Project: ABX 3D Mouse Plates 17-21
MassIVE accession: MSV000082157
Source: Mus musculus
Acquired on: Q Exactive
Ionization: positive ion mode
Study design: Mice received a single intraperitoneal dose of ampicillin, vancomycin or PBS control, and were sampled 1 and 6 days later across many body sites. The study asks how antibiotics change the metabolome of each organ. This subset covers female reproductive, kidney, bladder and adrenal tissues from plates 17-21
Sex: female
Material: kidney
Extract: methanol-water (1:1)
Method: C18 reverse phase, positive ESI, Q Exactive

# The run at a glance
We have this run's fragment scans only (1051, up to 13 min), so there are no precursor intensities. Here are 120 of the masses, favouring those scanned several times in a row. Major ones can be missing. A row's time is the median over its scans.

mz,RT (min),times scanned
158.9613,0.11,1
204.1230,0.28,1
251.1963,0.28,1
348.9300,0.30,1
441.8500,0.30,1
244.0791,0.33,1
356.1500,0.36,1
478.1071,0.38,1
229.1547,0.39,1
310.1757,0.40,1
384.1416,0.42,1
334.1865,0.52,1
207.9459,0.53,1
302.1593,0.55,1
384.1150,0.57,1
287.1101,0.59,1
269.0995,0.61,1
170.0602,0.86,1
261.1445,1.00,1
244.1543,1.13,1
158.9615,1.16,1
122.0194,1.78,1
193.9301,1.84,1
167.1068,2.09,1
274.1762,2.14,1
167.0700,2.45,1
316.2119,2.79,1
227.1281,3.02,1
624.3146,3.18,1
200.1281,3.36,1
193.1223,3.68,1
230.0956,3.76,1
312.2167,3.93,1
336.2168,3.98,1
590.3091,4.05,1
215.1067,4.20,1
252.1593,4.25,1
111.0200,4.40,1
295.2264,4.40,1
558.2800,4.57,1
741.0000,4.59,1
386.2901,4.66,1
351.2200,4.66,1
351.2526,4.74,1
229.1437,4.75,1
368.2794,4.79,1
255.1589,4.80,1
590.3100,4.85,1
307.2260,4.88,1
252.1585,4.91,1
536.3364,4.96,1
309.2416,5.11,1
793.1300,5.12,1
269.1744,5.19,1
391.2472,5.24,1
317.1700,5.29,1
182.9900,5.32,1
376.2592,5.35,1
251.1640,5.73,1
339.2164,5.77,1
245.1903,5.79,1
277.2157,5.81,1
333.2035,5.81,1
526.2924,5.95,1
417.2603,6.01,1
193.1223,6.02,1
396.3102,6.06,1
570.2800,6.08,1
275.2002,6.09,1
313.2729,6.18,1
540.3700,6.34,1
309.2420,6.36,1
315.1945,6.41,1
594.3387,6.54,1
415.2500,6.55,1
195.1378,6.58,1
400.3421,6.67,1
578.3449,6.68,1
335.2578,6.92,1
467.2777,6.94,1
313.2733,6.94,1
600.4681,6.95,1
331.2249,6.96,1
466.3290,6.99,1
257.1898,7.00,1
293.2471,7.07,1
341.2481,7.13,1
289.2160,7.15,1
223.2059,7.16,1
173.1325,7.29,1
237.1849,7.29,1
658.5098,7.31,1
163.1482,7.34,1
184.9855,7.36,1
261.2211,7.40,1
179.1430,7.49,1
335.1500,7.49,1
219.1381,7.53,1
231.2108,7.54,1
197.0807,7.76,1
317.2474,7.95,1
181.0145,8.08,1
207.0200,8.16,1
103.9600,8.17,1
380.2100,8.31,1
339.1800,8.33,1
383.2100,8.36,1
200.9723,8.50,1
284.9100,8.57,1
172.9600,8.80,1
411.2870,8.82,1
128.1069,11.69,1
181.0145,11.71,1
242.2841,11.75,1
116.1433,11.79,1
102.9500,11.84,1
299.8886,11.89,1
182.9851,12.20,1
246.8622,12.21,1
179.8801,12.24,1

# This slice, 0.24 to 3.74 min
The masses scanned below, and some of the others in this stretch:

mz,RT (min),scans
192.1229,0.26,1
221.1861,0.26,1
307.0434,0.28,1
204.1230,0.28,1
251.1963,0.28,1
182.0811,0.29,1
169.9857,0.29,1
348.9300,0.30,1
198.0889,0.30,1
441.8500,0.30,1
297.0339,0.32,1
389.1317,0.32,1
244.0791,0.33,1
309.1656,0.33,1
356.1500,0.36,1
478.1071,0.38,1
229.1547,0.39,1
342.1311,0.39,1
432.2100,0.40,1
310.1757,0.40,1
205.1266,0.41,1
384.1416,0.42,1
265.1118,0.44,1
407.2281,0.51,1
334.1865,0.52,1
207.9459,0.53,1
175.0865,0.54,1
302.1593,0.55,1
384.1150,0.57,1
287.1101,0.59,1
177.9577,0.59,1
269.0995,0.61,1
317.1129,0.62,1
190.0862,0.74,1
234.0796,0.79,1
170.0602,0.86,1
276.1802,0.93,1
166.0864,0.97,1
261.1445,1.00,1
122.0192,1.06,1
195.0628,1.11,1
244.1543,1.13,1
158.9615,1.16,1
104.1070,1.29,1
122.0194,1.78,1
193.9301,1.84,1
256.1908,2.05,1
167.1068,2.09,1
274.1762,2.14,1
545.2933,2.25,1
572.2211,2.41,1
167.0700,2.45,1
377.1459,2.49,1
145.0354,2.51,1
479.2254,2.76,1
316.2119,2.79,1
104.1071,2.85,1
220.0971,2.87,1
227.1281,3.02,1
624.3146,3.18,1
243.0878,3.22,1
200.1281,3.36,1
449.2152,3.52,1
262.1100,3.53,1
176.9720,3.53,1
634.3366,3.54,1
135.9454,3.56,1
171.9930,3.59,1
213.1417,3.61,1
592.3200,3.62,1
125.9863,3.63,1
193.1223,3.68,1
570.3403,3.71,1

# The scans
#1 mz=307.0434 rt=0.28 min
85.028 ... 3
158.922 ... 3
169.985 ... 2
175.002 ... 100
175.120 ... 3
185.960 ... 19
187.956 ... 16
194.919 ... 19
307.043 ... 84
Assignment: Mass differences fit C5H8O4 to 175.002. Tentatively Inosine, O=c1nc[nH]c2c1ncn2C1OC(CO)C(O)C1O (C10H12N4O5, [M+K]+). Another ion of the same compound would help confirm this. Confidence 0.64.

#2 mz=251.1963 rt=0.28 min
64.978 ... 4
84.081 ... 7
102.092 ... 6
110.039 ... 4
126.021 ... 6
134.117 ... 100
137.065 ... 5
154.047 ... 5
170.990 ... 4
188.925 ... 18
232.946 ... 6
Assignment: The ion is C11H27N2O4+. Confidence 0.96. Class: Carboxylic acids and derivatives.
Possible structures for C11H23NO4 [M+NH4]+ (probability):
tert-butyl N,N-bis(2-methoxyethyl)carbamate, COCCN(CCOC)C(=O)OC(C)(C)C 0.31
not listed 0.69

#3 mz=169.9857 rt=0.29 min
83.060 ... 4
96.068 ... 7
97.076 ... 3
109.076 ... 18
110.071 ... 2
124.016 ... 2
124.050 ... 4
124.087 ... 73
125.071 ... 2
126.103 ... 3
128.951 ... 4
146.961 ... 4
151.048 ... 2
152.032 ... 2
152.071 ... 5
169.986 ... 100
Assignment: Reads as inorganic or metal-containing ion. This scan alone may not settle the call. Confidence 0.78.

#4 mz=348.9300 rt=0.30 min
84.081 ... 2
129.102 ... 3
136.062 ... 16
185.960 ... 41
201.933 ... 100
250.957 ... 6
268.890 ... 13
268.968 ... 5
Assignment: Reads as inorganic or metal-containing ion. Confidence 0.80.

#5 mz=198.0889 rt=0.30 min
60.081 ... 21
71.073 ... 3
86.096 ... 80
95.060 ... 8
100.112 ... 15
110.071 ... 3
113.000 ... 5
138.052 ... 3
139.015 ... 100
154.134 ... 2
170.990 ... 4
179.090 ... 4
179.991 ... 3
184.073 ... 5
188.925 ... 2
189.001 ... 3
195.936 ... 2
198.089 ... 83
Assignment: The ion is C6H17NO4P+. Confidence 0.91.
Possible structures for C6H16NO4P [M+H]+ (probability):
2-[hydroxy(methoxy)phosphoryl]oxyethyl-trimethylazanium, COP(=O)([O-])OCC[N+](C)(C)C 0.17
not listed 0.83

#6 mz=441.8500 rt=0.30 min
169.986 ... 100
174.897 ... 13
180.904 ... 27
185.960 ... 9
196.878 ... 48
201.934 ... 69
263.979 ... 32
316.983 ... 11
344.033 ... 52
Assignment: Reads as inorganic or metal-containing ion. Confidence 0.80.

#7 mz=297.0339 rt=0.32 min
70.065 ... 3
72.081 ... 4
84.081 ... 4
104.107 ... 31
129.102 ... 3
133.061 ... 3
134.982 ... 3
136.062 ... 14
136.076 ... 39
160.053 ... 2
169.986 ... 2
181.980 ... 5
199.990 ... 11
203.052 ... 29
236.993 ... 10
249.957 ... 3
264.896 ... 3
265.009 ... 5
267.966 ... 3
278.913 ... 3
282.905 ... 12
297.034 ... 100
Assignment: Mass differences fit CH4O to 265.009. Best ion formula, uncertain: C7H15NaO9P+. Another ion of the same compound would help confirm this.

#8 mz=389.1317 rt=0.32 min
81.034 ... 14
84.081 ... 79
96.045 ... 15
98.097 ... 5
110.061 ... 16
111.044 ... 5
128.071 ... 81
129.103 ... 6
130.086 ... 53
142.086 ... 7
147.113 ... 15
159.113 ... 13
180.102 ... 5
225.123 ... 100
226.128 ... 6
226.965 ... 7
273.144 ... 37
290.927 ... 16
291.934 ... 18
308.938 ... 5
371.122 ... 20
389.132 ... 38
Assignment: Mass differences fit H2O to 371.122. Ion C12H26N2O10P+, likely [M+H]+ of C12H25N2O10P; structure open. Confidence 0.82.

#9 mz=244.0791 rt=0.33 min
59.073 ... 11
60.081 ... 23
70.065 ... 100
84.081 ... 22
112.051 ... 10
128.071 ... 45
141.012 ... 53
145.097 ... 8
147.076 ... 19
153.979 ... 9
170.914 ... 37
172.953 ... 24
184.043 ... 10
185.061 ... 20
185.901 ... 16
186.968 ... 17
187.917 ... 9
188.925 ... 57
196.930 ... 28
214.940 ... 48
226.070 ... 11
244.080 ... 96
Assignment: Mass differences fit H2O to 226.070. Best ion formula, uncertain: C8H15NNaO6+. This scan alone may not settle the call.

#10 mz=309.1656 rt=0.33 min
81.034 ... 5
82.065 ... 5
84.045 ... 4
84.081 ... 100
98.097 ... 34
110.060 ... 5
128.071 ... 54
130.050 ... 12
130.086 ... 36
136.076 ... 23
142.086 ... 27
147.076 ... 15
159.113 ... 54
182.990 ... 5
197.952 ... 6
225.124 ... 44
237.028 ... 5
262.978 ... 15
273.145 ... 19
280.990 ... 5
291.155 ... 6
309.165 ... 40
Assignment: Mass differences fit 2 H2O to 273.145. Tentatively fructosyl-lysine, NC(CCCCNCC(=O)C(O)C(O)C(O)CO)C(=O)O (C12H24N2O7, [M+H]+). Confidence 0.68.
Possible structures for C12H24N2O7 [M+H]+ (probability):
fructosyl-lysine, NC(CCCCNCC(=O)C(O)C(O)C(O)CO)C(=O)O 0.68
NC(CCCCNCC1(O)OCC(O)C(O)C1O)C(=O)O 0.04
e-Fructoselysine, NC(CCCCNCC1(O)OC(CO)C(O)C1O)C(=O)O 0.04
NCCCCC(NCC1(O)OC(CO)C(O)C1O)C(=O)O 0.03
not listed 0.21

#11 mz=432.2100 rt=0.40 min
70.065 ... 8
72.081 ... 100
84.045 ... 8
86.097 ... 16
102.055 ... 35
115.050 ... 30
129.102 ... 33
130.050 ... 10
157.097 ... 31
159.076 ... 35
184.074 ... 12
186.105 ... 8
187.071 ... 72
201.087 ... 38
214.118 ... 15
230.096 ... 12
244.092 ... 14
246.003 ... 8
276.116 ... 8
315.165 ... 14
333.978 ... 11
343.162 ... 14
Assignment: Ion C17H30N5O8+, likely [M+H]+ of C17H29N5O8; structure open. Confidence 0.96.
Possible structures for C17H29N5O8 [M+H]+ (probability):
CC(NC(=O)C(CCC(=O)O)NC(=O)CNC(=O)CNC(=O)C(N)C(C)C)C(=O)O (in silico) 0.12
not listed 0.88

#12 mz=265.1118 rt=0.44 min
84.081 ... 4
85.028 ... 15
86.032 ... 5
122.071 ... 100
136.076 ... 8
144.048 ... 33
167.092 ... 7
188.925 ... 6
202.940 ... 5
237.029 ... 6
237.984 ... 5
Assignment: The ion is C12H17N4OS+. Confidence 1.00.

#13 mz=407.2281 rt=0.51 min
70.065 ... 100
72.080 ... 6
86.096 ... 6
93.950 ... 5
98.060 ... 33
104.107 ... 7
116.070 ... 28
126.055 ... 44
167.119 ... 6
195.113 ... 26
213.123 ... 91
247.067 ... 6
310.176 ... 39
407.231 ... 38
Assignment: Ion C20H31N4O5+, likely [M+H]+ of C20H30N4O5; structure open. Confidence 0.96.
Possible structures for C20H30N4O5 [M+H]+ (probability):
O=C(O)C1CCCN1C(=O)C1CCCN1C(=O)C1CCCN1C(=O)C1CCCN1 (in silico) 0.22
O=C(OC(=O)C1CCCN1C(=O)C1CCCN1)C1CCCN1C(=O)C1CCCN1 0.04
not listed 0.74

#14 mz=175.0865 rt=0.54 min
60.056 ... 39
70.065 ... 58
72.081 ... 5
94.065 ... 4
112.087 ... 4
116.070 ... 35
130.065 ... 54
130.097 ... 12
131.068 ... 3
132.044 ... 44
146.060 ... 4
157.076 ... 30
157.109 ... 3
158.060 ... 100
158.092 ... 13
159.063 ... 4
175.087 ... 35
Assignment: The ion is C10H11N2O+. Confidence 0.99.

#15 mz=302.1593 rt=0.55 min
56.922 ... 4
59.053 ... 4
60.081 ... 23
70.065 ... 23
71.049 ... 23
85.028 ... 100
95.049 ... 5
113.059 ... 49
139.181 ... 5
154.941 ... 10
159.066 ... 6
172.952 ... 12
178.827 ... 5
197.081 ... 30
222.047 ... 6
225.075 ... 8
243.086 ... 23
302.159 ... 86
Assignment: Level 3: CAR 7:2;O2 | C14H23NO6 | [M+H]+.

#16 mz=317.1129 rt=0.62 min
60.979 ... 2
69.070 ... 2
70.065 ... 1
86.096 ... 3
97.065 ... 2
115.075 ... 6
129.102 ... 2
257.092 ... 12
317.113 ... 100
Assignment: Formula only (level 4): C16H16N2O5, [M+H]+.

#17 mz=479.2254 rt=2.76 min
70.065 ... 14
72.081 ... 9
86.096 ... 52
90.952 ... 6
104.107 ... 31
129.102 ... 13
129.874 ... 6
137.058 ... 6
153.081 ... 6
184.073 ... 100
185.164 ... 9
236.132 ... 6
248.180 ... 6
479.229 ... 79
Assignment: Fragments with one fitting formula: 129.102 C6H13N2O+, 104.107 C5H14NO+, 86.096 C5H12N+, 72.081 C4H10N+, 70.065 C4H8N+. Often a marker: 104.107 (choline); isomers are possible. No formula scored well. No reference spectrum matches.

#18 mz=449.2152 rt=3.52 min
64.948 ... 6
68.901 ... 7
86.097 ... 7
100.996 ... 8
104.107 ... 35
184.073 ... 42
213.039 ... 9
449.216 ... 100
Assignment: Fragments with one fitting formula: 104.107 C5H14NO+, 86.097 C5H12N+. Often a marker: 104.107 (choline); isomers are possible. No formula scored well. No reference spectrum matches.

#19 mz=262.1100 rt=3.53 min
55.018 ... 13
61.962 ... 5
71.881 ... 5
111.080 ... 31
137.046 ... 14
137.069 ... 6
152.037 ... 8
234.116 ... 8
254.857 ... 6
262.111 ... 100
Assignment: Mass differences fit CO to 234.116. Fragments with one fitting formula: 111.080 C7H11O+, 55.018 C3H3O+. No formula scored well. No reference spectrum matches.

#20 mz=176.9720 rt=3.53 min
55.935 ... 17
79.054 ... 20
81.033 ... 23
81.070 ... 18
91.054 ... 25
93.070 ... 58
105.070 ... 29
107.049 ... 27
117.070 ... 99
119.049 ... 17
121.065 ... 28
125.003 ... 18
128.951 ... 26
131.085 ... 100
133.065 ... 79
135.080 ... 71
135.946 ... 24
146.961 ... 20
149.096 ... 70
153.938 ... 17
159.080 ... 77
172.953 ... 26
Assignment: Reads as inorganic or metal-containing ion. This scan alone may not settle the call. Confidence 0.78.

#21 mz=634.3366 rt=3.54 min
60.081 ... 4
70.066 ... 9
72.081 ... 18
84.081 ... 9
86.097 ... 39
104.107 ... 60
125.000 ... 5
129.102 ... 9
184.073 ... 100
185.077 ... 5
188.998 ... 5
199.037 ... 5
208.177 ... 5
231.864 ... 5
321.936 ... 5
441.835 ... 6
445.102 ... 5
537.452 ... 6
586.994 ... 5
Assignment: Best ion formula, uncertain: C30H53NO11P+. Confidence 0.79.

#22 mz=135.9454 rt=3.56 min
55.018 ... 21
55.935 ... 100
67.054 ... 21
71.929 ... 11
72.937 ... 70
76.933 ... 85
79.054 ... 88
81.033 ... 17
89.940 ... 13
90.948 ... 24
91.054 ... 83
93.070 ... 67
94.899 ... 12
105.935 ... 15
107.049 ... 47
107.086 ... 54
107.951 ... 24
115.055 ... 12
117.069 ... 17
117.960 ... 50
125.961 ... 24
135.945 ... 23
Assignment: Reads as inorganic or metal-containing ion. Confidence 0.80.

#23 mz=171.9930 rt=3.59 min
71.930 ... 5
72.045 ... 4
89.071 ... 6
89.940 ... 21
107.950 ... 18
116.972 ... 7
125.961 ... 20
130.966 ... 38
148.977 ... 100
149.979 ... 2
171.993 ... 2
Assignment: Reads as inorganic or metal-containing ion. Confidence 0.80.

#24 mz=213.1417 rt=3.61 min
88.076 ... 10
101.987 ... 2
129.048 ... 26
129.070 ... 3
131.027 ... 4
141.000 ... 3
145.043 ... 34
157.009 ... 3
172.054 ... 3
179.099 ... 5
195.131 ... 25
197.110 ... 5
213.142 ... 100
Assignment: Mass differences fit H2O to 195.131. No formula scored well. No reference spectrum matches.

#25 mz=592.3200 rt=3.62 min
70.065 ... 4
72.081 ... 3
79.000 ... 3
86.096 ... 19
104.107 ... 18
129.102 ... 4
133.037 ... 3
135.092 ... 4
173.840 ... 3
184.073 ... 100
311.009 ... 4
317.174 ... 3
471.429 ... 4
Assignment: Best ion formula, uncertain: C26H52NNaO10P+. This scan alone may not settle the call. Confidence 0.64.

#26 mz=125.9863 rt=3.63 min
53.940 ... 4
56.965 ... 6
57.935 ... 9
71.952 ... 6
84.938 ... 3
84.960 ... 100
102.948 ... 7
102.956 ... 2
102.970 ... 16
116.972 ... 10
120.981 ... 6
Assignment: Reads as inorganic or metal-containing ion. Confidence 0.80.

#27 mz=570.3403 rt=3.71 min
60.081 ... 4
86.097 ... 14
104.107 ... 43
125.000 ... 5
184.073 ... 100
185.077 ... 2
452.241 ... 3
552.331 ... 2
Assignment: Tentatively the lipid LPC 18:1;O3 (C26H52NO10P, [M+H]+). Confidence 0.95.

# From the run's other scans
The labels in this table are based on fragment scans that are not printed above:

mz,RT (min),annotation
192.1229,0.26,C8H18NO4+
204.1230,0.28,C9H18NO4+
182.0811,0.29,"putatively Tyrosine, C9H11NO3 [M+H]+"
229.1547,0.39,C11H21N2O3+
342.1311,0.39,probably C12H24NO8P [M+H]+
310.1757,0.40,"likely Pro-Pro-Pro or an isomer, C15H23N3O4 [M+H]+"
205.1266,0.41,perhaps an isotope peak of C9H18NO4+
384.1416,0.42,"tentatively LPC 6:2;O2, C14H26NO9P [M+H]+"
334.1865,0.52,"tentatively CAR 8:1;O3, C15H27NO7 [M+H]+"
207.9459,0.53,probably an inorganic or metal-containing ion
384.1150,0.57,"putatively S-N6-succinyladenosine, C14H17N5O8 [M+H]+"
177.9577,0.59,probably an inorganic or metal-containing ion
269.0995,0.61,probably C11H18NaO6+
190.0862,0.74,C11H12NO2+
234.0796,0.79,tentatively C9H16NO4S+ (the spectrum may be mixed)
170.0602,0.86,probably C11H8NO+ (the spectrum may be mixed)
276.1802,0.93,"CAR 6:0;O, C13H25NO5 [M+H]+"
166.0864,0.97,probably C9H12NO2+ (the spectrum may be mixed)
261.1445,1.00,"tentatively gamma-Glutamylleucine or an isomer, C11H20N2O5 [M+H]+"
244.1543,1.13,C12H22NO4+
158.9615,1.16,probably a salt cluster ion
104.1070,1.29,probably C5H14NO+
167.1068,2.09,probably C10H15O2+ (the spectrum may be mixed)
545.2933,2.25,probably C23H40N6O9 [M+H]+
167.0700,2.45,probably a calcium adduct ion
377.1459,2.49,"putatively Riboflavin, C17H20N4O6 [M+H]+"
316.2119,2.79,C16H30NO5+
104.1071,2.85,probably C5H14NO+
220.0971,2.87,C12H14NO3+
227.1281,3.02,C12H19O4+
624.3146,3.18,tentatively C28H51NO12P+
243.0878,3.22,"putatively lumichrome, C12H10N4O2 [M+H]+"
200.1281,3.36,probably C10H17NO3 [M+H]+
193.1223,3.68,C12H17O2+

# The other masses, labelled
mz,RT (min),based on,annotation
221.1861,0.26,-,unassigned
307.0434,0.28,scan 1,"tentatively Inosine, C10H12N4O5 [M+K]+"
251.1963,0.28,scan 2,C11H27N2O4+
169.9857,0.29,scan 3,probably an inorganic or metal-containing ion
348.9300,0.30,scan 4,probably an inorganic or metal-containing ion
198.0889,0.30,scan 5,C6H17NO4P+
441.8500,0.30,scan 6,probably an inorganic or metal-containing ion
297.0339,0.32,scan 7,tentatively C7H15NaO9P+
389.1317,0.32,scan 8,probably C12H25N2O10P [M+H]+
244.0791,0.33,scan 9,tentatively C8H15NNaO6+
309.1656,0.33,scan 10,"tentatively fructosyl-lysine, C12H24N2O7 [M+H]+"
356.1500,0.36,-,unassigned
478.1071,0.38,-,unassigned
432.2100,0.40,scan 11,probably C17H29N5O8 [M+H]+
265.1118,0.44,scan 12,C12H17N4OS+
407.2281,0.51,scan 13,probably C20H30N4O5 [M+H]+
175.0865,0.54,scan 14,C10H11N2O+
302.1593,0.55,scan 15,"CAR 7:2;O2, C14H23NO6 [M+H]+"
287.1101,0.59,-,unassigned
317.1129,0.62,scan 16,probably C16H16N2O5 [M+H]+
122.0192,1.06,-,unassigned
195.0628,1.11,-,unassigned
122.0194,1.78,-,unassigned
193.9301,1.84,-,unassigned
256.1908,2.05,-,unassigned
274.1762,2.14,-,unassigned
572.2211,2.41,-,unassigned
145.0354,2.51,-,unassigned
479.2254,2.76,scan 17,unassigned
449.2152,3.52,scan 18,unassigned
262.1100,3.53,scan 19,unassigned
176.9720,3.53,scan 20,probably an inorganic or metal-containing ion
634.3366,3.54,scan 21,tentatively C30H53NO11P+
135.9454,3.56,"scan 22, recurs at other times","probably an inorganic or metal-containing ion (perhaps background, or a peak's tail)"
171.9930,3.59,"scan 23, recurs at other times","probably an inorganic or metal-containing ion (perhaps background, or a peak's tail)"
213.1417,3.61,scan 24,unassigned
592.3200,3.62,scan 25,tentatively C26H52NNaO10P+
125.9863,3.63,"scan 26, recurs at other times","probably an inorganic or metal-containing ion (perhaps background, or a peak's tail)"
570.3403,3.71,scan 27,"tentatively LPC 18:1;O3, C26H52NO10P [M+H]+"